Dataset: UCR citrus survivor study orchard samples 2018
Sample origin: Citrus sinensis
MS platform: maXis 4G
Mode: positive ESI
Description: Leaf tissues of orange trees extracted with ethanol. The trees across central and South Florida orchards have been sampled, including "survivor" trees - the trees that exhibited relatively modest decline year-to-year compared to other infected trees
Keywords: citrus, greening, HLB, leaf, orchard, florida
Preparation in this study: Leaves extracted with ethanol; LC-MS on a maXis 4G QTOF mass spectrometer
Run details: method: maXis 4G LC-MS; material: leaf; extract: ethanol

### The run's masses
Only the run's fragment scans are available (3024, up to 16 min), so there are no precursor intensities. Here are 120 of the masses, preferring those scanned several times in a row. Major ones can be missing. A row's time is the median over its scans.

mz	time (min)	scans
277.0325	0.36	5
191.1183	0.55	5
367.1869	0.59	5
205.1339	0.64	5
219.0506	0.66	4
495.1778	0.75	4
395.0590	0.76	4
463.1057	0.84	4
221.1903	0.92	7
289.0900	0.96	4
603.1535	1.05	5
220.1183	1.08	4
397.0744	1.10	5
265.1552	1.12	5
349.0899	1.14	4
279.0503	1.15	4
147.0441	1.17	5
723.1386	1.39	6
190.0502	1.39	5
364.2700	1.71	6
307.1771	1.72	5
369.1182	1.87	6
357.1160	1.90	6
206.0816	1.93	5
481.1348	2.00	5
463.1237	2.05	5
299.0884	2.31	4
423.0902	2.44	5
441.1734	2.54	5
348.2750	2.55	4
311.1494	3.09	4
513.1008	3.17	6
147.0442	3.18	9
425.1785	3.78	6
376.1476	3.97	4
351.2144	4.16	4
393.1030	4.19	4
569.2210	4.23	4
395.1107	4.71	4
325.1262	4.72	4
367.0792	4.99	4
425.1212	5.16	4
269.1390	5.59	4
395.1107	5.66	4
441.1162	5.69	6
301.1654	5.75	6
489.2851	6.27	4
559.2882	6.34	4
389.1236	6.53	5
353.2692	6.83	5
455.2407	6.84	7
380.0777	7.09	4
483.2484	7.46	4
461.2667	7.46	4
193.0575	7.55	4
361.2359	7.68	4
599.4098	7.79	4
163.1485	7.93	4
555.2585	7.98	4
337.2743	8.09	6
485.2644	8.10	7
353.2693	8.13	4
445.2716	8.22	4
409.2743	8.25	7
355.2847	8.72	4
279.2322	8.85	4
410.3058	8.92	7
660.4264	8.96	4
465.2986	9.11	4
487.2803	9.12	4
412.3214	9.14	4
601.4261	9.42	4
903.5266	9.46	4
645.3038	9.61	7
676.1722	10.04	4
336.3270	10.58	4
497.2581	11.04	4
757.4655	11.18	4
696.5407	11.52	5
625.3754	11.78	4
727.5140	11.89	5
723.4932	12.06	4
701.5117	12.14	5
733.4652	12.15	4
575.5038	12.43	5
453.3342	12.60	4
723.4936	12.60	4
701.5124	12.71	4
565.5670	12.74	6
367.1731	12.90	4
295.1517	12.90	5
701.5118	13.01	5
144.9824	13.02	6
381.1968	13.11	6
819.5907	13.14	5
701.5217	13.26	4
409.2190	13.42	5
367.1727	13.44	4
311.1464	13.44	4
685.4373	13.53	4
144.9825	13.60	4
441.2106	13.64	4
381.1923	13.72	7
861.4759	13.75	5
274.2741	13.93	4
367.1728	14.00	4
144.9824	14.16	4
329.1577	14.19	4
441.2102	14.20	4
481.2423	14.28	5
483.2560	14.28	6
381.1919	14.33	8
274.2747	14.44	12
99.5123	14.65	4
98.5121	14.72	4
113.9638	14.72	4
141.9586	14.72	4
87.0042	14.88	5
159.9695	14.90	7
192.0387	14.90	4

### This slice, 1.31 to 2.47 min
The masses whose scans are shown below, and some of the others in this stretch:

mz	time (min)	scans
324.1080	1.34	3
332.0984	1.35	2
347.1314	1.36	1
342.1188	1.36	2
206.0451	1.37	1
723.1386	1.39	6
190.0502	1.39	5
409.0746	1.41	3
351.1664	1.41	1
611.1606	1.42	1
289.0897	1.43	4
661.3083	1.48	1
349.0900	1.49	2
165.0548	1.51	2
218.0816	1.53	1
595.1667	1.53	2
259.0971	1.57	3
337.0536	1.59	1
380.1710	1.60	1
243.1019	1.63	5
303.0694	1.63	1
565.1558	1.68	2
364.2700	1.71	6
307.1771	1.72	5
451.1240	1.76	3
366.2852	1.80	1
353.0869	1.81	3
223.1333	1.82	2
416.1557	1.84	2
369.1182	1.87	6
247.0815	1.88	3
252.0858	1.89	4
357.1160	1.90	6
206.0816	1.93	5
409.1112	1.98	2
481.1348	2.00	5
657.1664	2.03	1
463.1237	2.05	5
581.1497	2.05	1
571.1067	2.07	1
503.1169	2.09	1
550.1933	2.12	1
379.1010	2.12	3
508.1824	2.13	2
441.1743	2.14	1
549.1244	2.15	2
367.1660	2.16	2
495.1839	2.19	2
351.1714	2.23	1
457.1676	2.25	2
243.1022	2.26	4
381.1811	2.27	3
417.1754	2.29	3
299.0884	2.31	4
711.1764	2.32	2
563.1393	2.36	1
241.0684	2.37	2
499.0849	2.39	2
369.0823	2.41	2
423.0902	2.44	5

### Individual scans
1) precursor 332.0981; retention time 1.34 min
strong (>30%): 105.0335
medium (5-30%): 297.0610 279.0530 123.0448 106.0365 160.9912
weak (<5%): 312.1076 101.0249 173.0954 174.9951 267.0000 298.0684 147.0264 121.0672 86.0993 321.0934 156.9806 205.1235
Likely formula C13H14O9 ([M+NH4]+, ion C13H18NO9+). This scan alone may not settle the call.
Peak formulas, by exact mass: 297.0610 C13H13O8+ loss of H2O + NH3; 123.0448 C7H7O2+; 105.0335 C7H5O+
Candidates for C13H14O9 [M+NH4]+, with the chance of each: 2-benzoyloxy-3,4,5-trihydroxyhexanedioic acid, O=C(OC(C(=O)O)C(O)C(O)C(O)C(=O)O)c1ccccc1, p=45%; O=C(OC(C(O)C(=O)O)C(O)C(O)C(=O)O)c1ccccc1 (in silico), p=4%; none of these, p=51%

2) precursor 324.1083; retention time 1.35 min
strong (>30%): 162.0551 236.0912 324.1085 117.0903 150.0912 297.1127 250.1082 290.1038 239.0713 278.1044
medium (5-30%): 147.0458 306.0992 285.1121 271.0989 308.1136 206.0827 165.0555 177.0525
Ion formula C15H18NO7+; adduct and structure open.
Peak formulas, by exact mass: 324.1085 C15H18NO7+ (precursor); 250.1082 C13H16NO4+ loss of C2H2O3; 236.0912 C12H14NO4+ loss of C3H4O3; 165.0555 C9H9O3+; 162.0551 C9H8NO2+; 150.0912 C9H12NO+; 117.0903 C6H13O2+

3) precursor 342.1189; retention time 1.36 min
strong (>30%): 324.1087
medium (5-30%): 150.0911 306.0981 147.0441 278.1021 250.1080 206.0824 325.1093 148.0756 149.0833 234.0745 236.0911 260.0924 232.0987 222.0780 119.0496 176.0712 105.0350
Likely formula C15H19NO8 ([M+H]+, ion C15H20NO8+).
Peak formulas, by exact mass: 324.1087 C15H18NO7+ loss of H2O; 306.0981 C15H16NO6+ loss of 2 H2O; 278.1021 C14H16NO5+ loss of CH2O2 + H2O; 260.0924 C14H14NO4+; 250.1080 C13H16NO4+ loss of C2H4O4; 236.0911 C12H14NO4+; 176.0712 C10H10NO2+; 150.0911 C9H12NO+; 149.0833 C9H11NO+•; 148.0756 C9H10NO+; 147.0441 C9H7O2+; 119.0496 C8H7O+
Candidates for C15H19NO8 [M+H]+, with the chance of each: O=C(O)C(Cc1ccc(O)cc1)N=CC1(O)OCC(O)C(O)C1O, p=8%; CN(CC(O)c1cccc(O)c1)C(=O)CC(O)(CC(=O)O)C(=O)O, p=4%; none of these, p=88%

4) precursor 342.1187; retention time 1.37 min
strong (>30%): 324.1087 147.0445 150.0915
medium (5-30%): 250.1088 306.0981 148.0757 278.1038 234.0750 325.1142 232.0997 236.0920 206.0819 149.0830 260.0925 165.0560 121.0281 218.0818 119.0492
Likely formula C15H19NO8 ([M+H]+, ion C15H20NO8+).
Peak formulas, by exact mass: 324.1087 C15H18NO7+ loss of H2O; 306.0981 C15H16NO6+ loss of 2 H2O; 260.0925 C14H14NO4+; 236.0920 C12H14NO4+; 218.0818 C12H12NO3+; 206.0819 C11H12NO3+; 150.0915 C9H12NO+; 149.0830 C9H11NO+•; 148.0757 C9H10NO+; 147.0445 C9H7O2+; 121.0281 C7H5O2+; 119.0492 C8H7O+
Candidates for C15H19NO8 [M+H]+, with the chance of each: O=C(O)C(Cc1ccc(O)cc1)N=CC1(O)OCC(O)C(O)C1O, p=8%; CN(CC(O)c1cccc(O)c1)C(=O)CC(O)(CC(=O)O)C(=O)O, p=4%; none of these, p=88%

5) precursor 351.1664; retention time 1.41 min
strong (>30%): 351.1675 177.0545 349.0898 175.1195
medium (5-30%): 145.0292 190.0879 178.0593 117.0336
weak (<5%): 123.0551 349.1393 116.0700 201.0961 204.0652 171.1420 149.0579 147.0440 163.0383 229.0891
Likely formula C16H22N4O5 ([M+H]+, ion C16H23N4O5+).
Peak formulas, by exact mass: 351.1675 C16H23N4O5+ (precursor); 204.0652 C11H10NO3+; 177.0545 C10H9O3+; 175.1195 C6H15N4O2+; 145.0292 C9H5O2+; 123.0551 C6H7N2O+; 117.0336 C8H5O+; 116.0700 C5H10NO2+
Candidates for C16H22N4O5 [M+H]+, with the chance of each: COc1cc(C=CC(=O)NC(CCCNC(=N)N)C(=O)O)ccc1O (in silico), p=13%; none of these, p=87%

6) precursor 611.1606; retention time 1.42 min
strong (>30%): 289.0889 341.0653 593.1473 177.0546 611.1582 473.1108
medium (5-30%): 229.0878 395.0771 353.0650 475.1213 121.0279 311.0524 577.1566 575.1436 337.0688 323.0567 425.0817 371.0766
Ion formula C27H31O16+; adduct and structure open.

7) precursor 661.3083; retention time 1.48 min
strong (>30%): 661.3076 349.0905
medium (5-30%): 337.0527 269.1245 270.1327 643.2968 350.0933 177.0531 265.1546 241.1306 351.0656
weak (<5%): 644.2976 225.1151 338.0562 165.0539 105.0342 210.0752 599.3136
C35H43FN6O4P+ fits the precursor's mass; [M+H]+ of C35H42FN6O4P. Structure not assigned.
Peak formulas, by exact mass: 661.3076 C35H43FN6O4P+ (precursor); 643.2968 C35H41FN6O3P+ loss of H2O; 270.1327 C7H21N5O4P+

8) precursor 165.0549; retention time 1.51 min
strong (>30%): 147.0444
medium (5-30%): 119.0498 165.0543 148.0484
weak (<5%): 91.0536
Ion formula C9H9O3+; adduct and structure open. Class: Cinnamic acids and derivatives.
Peak formulas, by exact mass: 165.0543 C9H9O3+ (precursor); 147.0444 C9H7O2+ loss of H2O; 119.0498 C8H7O+ loss of CH2O2

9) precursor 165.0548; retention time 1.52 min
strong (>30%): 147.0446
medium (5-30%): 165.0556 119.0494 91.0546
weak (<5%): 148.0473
Ion formula C9H9O3+; adduct and structure open. Class: Cinnamic acids and derivatives.
Peak formulas, by exact mass: 165.0556 C9H9O3+ (precursor); 147.0446 C9H7O2+ loss of H2O; 119.0494 C8H7O+ loss of CH2O2; 91.0546 C7H7+ loss of C2H2O3

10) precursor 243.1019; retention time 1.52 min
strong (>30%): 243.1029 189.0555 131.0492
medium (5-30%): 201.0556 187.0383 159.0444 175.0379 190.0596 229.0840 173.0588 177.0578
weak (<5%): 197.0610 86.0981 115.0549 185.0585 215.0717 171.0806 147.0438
Ion formula C15H15O3+; adduct and structure open. Class: Coumarins and derivatives.
Peak formulas, by exact mass: 243.1029 C15H15O3+ (precursor); 201.0556 C12H9O3+ loss of C3H6; 189.0555 C11H9O3+ loss of C4H6; 187.0383 C11H7O3+ loss of C4H8; 173.0588 C11H9O2+ loss of C4H6O; 171.0806 C12H11O+ loss of C3H4O2; 159.0444 C10H7O2+ loss of C5H8O; 147.0438 C9H7O2+ loss of C6H8O; 131.0492 C9H7O+; 115.0549 C9H7+

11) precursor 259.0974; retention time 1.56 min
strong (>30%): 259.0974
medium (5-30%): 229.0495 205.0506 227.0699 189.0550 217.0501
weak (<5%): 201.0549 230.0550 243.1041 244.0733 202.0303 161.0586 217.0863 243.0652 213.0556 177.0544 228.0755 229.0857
Likely formula C15H14O4 ([M+H]+, ion C15H15O4+). Class: Coumarins and derivatives.
Peak formulas, by exact mass: 259.0974 C15H15O4+ (precursor); 244.0733 C14H12O4+•; 243.0652 C14H11O4+ loss of CH4; 229.0857 C14H13O3+ loss of CH2O; 229.0495 C13H9O4+ loss of C2H6; 227.0699 C14H11O3+ loss of CH4O; 217.0863 C13H13O3+ loss of C2H2O; 217.0501 C12H9O4+ loss of C3H6; 213.0556 C13H9O3+ loss of C2H6O; 201.0549 C12H9O3+ loss of C3H6O; 189.0550 C11H9O3+ loss of C4H6O; 177.0544 C10H9O3+ loss of C5H6O
Candidates for C15H14O4 [M+H]+, with the chance of each: Xanthoxyletin, COc1c2c(cc3oc(=O)ccc13)OC(C)(C)C=C2, p=24%; 5-Methoxyseselin, COc1cc2c(c3oc(=O)ccc13)C=CC(C)(C)O2, p=7%; none of these, p=69%

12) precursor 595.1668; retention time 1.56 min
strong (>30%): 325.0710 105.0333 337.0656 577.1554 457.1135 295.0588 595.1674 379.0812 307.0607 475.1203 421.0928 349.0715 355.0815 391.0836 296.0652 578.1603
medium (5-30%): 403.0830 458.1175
C27H30O15, seen as [M+H]+. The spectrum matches Vicenin 2, C(O)C1OC(c2c(O)c(C3OC(CO)C(O)C(O)C3O)c(O)c3c(=O)cc(-c4ccc(O)cc4)oc23)C(O)C(O)C1O (MSI level 2). The spectrum does not separate it from 5,7-dihydroxy-3-(4-hydroxyphenyl)-6,8-bis[3,4,5-trihydroxy-6-(hydroxymethyl)oxan-2-yl]chromen-4-one (O=c1c(-c2ccc(O)cc2)coc2c(C3OC(CO)C(O)C(O)C3O)c(O)c(C3OC(CO)C(O)C(O)C3O)c(O)c12). Compound class: Phenylpropanoids and polyketides / Flavonoids.
Peak formulas, by exact mass: 595.1674 C27H31O15+ (precursor); 577.1554 C27H29O14+ loss of H2O; 457.1135 C23H21O10+; 355.0815 C19H15O7+; 325.0710 C18H13O6+; 307.0607 C18H11O5+

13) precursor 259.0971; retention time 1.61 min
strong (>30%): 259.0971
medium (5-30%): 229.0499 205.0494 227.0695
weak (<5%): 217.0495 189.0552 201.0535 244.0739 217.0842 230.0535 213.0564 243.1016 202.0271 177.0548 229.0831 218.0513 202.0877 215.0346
Ion formula C15H15O4+; adduct and structure open. Class: Coumarins and derivatives.
Peak formulas, by exact mass: 259.0971 C15H15O4+ (precursor); 244.0739 C14H12O4+•; 229.0499 C13H9O4+ loss of C2H6; 227.0695 C14H11O3+ loss of CH4O; 217.0495 C12H9O4+ loss of C3H6; 215.0346 C12H7O4+ loss of C3H8; 205.0494 C11H9O4+ loss of C4H6; 189.0552 C11H9O3+ loss of C4H6O; 177.0548 C10H9O3+ loss of C5H6O

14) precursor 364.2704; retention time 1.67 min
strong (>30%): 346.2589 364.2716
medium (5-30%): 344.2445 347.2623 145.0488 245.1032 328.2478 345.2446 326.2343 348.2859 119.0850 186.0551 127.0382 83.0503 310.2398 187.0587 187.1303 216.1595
Likely formula C18H37NO6 ([M+H]+, ion C18H38NO6+).
Peak formulas, by exact mass: 364.2716 C18H38NO6+ (precursor); 346.2589 C18H36NO5+ loss of H2O; 328.2478 C18H34NO4+ loss of 2 H2O; 216.1595 C11H22NO3+; 145.0488 C6H9O4+; 127.0382 C6H7O3+; 119.0850 C9H11+
Candidates for C18H37NO6 [M+H]+, with the chance of each: OCCCC(O)CCCCCCCCC(O)C1NC(CO)C(O)C1O, p=11%; OCCCC(O)C(O)CCCCCCCCC1NC(CO)C(O)C1O, p=4%; OCCCCC(O)CCCCCCCC(O)C1NC(CO)C(O)C1O (in silico), p=4%; none of these, p=81%

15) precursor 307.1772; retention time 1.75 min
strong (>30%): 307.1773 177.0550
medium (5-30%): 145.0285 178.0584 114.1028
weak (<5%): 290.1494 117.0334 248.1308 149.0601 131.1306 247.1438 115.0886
Neutral formula C15H22N4O3 ([M+H]+); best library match Feruloyl agmatine, SMILES COc1cc(C=CC(=O)NCCCCN=C(N)N)ccc1O. Belongs to Phenylpropanoids and polyketides / Cinnamic acids and derivatives.
Peak formulas, by exact mass: 307.1773 C15H23N4O3+ (precursor); 290.1494 C15H20N3O3+ loss of NH3; 247.1438 C14H19N2O2+ loss of CH4N2O; 177.0550 C10H9O3+ feruloyl acylium; 149.0601 C9H9O2+ from *C=Cc1ccc(O)c(OC)c1; 145.0285 C9H5O2+; 117.0334 C8H5O+; 114.1028 C5H12N3+ from *CCCCN=C(N)N

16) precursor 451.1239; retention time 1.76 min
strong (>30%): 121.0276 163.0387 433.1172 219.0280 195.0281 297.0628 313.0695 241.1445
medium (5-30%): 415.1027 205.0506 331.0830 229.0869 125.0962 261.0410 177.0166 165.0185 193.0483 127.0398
Likely formula C21H22O11 ([M+H]+, ion C21H23O11+).
Peak formulas, by exact mass: 415.1027 C21H19O9+ loss of 2 H2O; 229.0869 C14H13O3+; 219.0280 C11H7O5+; 195.0281 C9H7O5+; 165.0185 C8H5O4+; 163.0387 C9H7O3+; 127.0398 C6H7O3+; 125.0962 C8H13O+; 121.0276 C7H5O2+
Candidates for C21H22O11 [M+H]+, with the chance of each: 6C-glucosyl-2-hydroxynaringenin, O=C(CC(=O)c1c(O)cc(O)c(C2OC(CO)C(O)C(O)C2O)c1O)c1ccc(O)cc1, p=44%; O=C1CC(O)(c2ccc(O)cc2)Oc2c1c(O)cc(O)c2C1OC(CO)C(O)C(O)C1O, p=9%; Eriodictyol-8-glucoside, O=C1CC(c2ccc(O)c(O)c2)Oc2c1c(O)cc(O)c2C1OC(CO)C(O)C(O)C1O, p=3%; none of these, p=44%

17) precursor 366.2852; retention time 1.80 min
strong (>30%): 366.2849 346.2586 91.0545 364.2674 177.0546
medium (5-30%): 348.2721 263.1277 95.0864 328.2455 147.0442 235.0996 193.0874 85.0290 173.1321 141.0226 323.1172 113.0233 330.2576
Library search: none. No formula scored well. Fragments with one fitting formula: 113.0233 C5H5O3+, 91.0545 C7H7+, 85.0290 C4H5O2+. Possible markers: 91.0545 (benzyl or tropylium).

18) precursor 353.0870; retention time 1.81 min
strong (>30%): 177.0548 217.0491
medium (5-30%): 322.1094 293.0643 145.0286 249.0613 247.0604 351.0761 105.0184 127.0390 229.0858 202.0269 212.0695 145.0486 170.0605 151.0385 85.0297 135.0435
Ion formula C16H17O9+; adduct and structure open.
Peak formulas, by exact mass: 249.0613 C9H13O8+; 247.0604 C13H11O5+; 229.0858 C14H13O3+; 217.0491 C12H9O4+; 177.0548 C10H9O3+; 151.0385 C8H7O3+; 145.0486 C6H9O4+; 145.0286 C9H5O2+; 135.0435 C8H7O2+; 127.0390 C6H7O3+; 105.0184 C3H5O4+

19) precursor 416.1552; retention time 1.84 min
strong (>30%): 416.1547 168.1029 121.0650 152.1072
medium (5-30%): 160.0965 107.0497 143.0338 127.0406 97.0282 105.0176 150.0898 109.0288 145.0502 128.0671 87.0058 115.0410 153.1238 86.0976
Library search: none. No formula scored well. Fragments with one fitting formula: 160.0965 C7H14NO3+, 152.1072 C9H14NO+, 143.0338 C6H7O4+, 121.0650 C8H9O+, 109.0288 C6H5O2+, 107.0497 C7H7O+, 97.0282 C5H5O2+.

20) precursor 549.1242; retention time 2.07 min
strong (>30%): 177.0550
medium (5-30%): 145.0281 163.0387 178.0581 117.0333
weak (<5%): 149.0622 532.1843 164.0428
Likely formula C25H24O14 ([M+H]+, ion C25H25O14+).
Peak formulas, by exact mass: 177.0550 C10H9O3+; 163.0387 C9H7O3+; 145.0281 C9H5O2+; 117.0333 C8H5O+

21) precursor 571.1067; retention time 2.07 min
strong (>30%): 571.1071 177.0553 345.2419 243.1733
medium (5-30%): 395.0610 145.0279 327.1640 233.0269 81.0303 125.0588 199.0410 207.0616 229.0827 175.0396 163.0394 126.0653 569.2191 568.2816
Appears at about the same time as scan 20, and the two masses fit one molecule, C25H24O14, as [M+H]+ there and [M+Na]+ here. The ion is then C25H24NaO14+.
Peak formulas, by exact mass: 571.1071 C25H24NaO14+ (precursor); 395.0610 C17H15O11+; 233.0269 C6H10NaO8+; 229.0827 C12H14NaO3+; 177.0553 C10H9O3+; 175.0396 C10H7O3+; 163.0394 C9H7O3+; 145.0279 C9H5O2+; 125.0588 C7H9O2+; 81.0303 C3H6NaO+

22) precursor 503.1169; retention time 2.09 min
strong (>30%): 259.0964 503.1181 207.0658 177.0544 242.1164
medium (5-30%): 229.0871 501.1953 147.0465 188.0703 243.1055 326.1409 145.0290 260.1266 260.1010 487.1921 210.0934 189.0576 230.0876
Ion formula C22H24NaO12+; adduct and structure open. This ion alone may not settle the call.

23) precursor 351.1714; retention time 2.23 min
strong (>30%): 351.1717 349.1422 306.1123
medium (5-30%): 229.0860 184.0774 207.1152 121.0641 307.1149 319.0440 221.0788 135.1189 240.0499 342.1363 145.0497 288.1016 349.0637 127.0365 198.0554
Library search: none. No formula scored well. Precursor loses C2H7N to 306.1123. Fragments with one fitting formula: 145.0497 C6H9O4+.

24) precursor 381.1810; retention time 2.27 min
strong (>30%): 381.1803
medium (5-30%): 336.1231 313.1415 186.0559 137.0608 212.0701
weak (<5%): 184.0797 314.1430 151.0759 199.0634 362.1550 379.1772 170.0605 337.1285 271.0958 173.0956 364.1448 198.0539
Likely formula C22H24N2O4 ([M+H]+, ion C22H25N2O4+).
Peak formulas, by exact mass: 336.1231 C20H18NO4+ loss of C2H7N; 271.0958 C16H15O4+; 212.0701 C13H10NO2+; 199.0634 C12H9NO2+•; 186.0559 C11H8NO2+; 173.0956 C12H13O+; 170.0605 C11H8NO+; 151.0759 C9H11O2+

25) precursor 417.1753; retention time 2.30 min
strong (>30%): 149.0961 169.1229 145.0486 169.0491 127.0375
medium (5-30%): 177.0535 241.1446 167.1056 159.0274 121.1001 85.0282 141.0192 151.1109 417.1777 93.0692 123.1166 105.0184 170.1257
Likely formula C19H28O10 ([M+H]+, ion C19H29O10+). This scan alone may not settle the call.
Peak formulas, by exact mass: 417.1777 C19H29O10+ (precursor); 169.1229 C10H17O2+; 169.0491 C8H9O4+; 151.1109 C10H15O+; 149.0961 C10H13O+; 145.0486 C6H9O4+; 141.0192 C6H5O4+; 123.1166 C9H15+; 105.0184 C3H5O4+; 93.0692 C7H9+; 85.0282 C4H5O2+

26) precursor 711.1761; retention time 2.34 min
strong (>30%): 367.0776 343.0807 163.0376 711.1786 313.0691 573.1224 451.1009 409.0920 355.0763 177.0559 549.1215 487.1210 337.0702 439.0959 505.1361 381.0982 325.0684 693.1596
Likely formula C31H34O19 ([M+H]+, ion C31H35O19+).

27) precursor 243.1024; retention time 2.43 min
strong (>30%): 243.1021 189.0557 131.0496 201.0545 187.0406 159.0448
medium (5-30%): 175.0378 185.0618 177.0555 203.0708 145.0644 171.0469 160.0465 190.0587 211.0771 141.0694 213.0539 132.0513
Best ion formula, uncertain: C15H15O3+. This scan alone may not settle the call.

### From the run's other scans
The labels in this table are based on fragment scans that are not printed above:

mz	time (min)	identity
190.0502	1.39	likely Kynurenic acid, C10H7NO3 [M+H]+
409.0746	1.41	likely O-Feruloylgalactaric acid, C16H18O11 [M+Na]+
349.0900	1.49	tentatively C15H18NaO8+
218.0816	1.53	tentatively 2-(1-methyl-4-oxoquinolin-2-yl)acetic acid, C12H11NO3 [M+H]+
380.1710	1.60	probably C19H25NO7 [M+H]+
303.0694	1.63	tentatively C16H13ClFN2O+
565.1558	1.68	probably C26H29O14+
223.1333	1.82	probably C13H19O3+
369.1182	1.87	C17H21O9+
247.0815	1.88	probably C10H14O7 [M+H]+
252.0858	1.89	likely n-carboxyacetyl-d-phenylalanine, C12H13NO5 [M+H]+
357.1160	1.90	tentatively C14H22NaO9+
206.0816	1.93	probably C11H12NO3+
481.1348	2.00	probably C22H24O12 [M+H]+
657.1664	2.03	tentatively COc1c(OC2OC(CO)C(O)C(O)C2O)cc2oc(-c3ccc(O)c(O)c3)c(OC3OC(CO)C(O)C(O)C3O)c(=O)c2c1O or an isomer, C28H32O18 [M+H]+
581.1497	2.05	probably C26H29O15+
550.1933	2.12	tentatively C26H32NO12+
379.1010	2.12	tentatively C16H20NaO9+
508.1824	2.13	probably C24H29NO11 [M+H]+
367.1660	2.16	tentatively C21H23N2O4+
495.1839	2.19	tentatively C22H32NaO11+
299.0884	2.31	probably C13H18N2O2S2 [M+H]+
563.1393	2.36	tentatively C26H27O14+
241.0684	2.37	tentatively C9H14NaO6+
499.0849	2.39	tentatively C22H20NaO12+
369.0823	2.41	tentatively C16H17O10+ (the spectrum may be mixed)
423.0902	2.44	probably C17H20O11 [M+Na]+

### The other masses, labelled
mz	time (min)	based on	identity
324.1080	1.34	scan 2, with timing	probably [M+H-H2O]+ of the molecule that gives 342.1188 (C15H19NO8)
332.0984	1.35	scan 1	probably C13H14O9 [M+NH4]+
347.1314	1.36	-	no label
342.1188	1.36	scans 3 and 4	probably C15H19NO8 [M+H]+
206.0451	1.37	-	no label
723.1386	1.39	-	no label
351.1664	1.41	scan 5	probably C16H22N4O5 [M+H]+
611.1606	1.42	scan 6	probably C27H31O16+
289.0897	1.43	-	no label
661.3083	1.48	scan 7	probably C35H42FN6O4P [M+H]+
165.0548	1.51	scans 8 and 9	C9H9O3+
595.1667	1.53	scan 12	putatively Vicenin 2 or an isomer, C27H30O15 [M+H]+
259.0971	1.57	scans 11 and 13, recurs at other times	probably C15H14O4 [M+H]+ (perhaps background, or a peak's tail)
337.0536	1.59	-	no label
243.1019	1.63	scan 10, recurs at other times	C15H15O3+ (perhaps background, or a peak's tail)
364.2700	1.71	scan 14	probably C18H37NO6 [M+H]+
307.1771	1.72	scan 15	putatively Feruloyl agmatine, C15H22N4O3 [M+H]+
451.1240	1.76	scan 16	probably C21H22O11 [M+H]+
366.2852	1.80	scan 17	no label
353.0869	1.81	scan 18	C16H17O9+
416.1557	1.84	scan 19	no label
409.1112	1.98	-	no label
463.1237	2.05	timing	probably [M+H-H2O]+ of the molecule that gives 481.1348 (C22H24O12)
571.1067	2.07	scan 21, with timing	probably [M+Na]+ of the molecule that gives 549.1244 (C25H24O14)
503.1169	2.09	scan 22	probably C22H24NaO12+
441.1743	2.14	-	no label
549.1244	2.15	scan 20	probably C25H24O14 [M+H]+
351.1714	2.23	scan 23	no label
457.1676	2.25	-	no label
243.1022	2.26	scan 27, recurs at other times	tentatively C15H15O3+ (perhaps background, or a peak's tail)
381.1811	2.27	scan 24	probably C22H24N2O4 [M+H]+
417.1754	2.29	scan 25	probably C19H28O10 [M+H]+
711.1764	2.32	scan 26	probably C31H34O19 [M+H]+

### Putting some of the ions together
- At 1.36 min, 2 masses probably come from one molecule, C15H19NO8: 342.1188 [M+H]+ and 324.1080 [M+H-H2O]+.
- At 2.00 min, 2 masses probably come from one molecule, C22H24O12: 481.1348 [M+H]+ and 463.1237 [M+H-H2O]+.
- At 2.15 min, 2 masses probably come from one molecule, C25H24O14: 549.1244 [M+H]+ and 571.1067 [M+Na]+.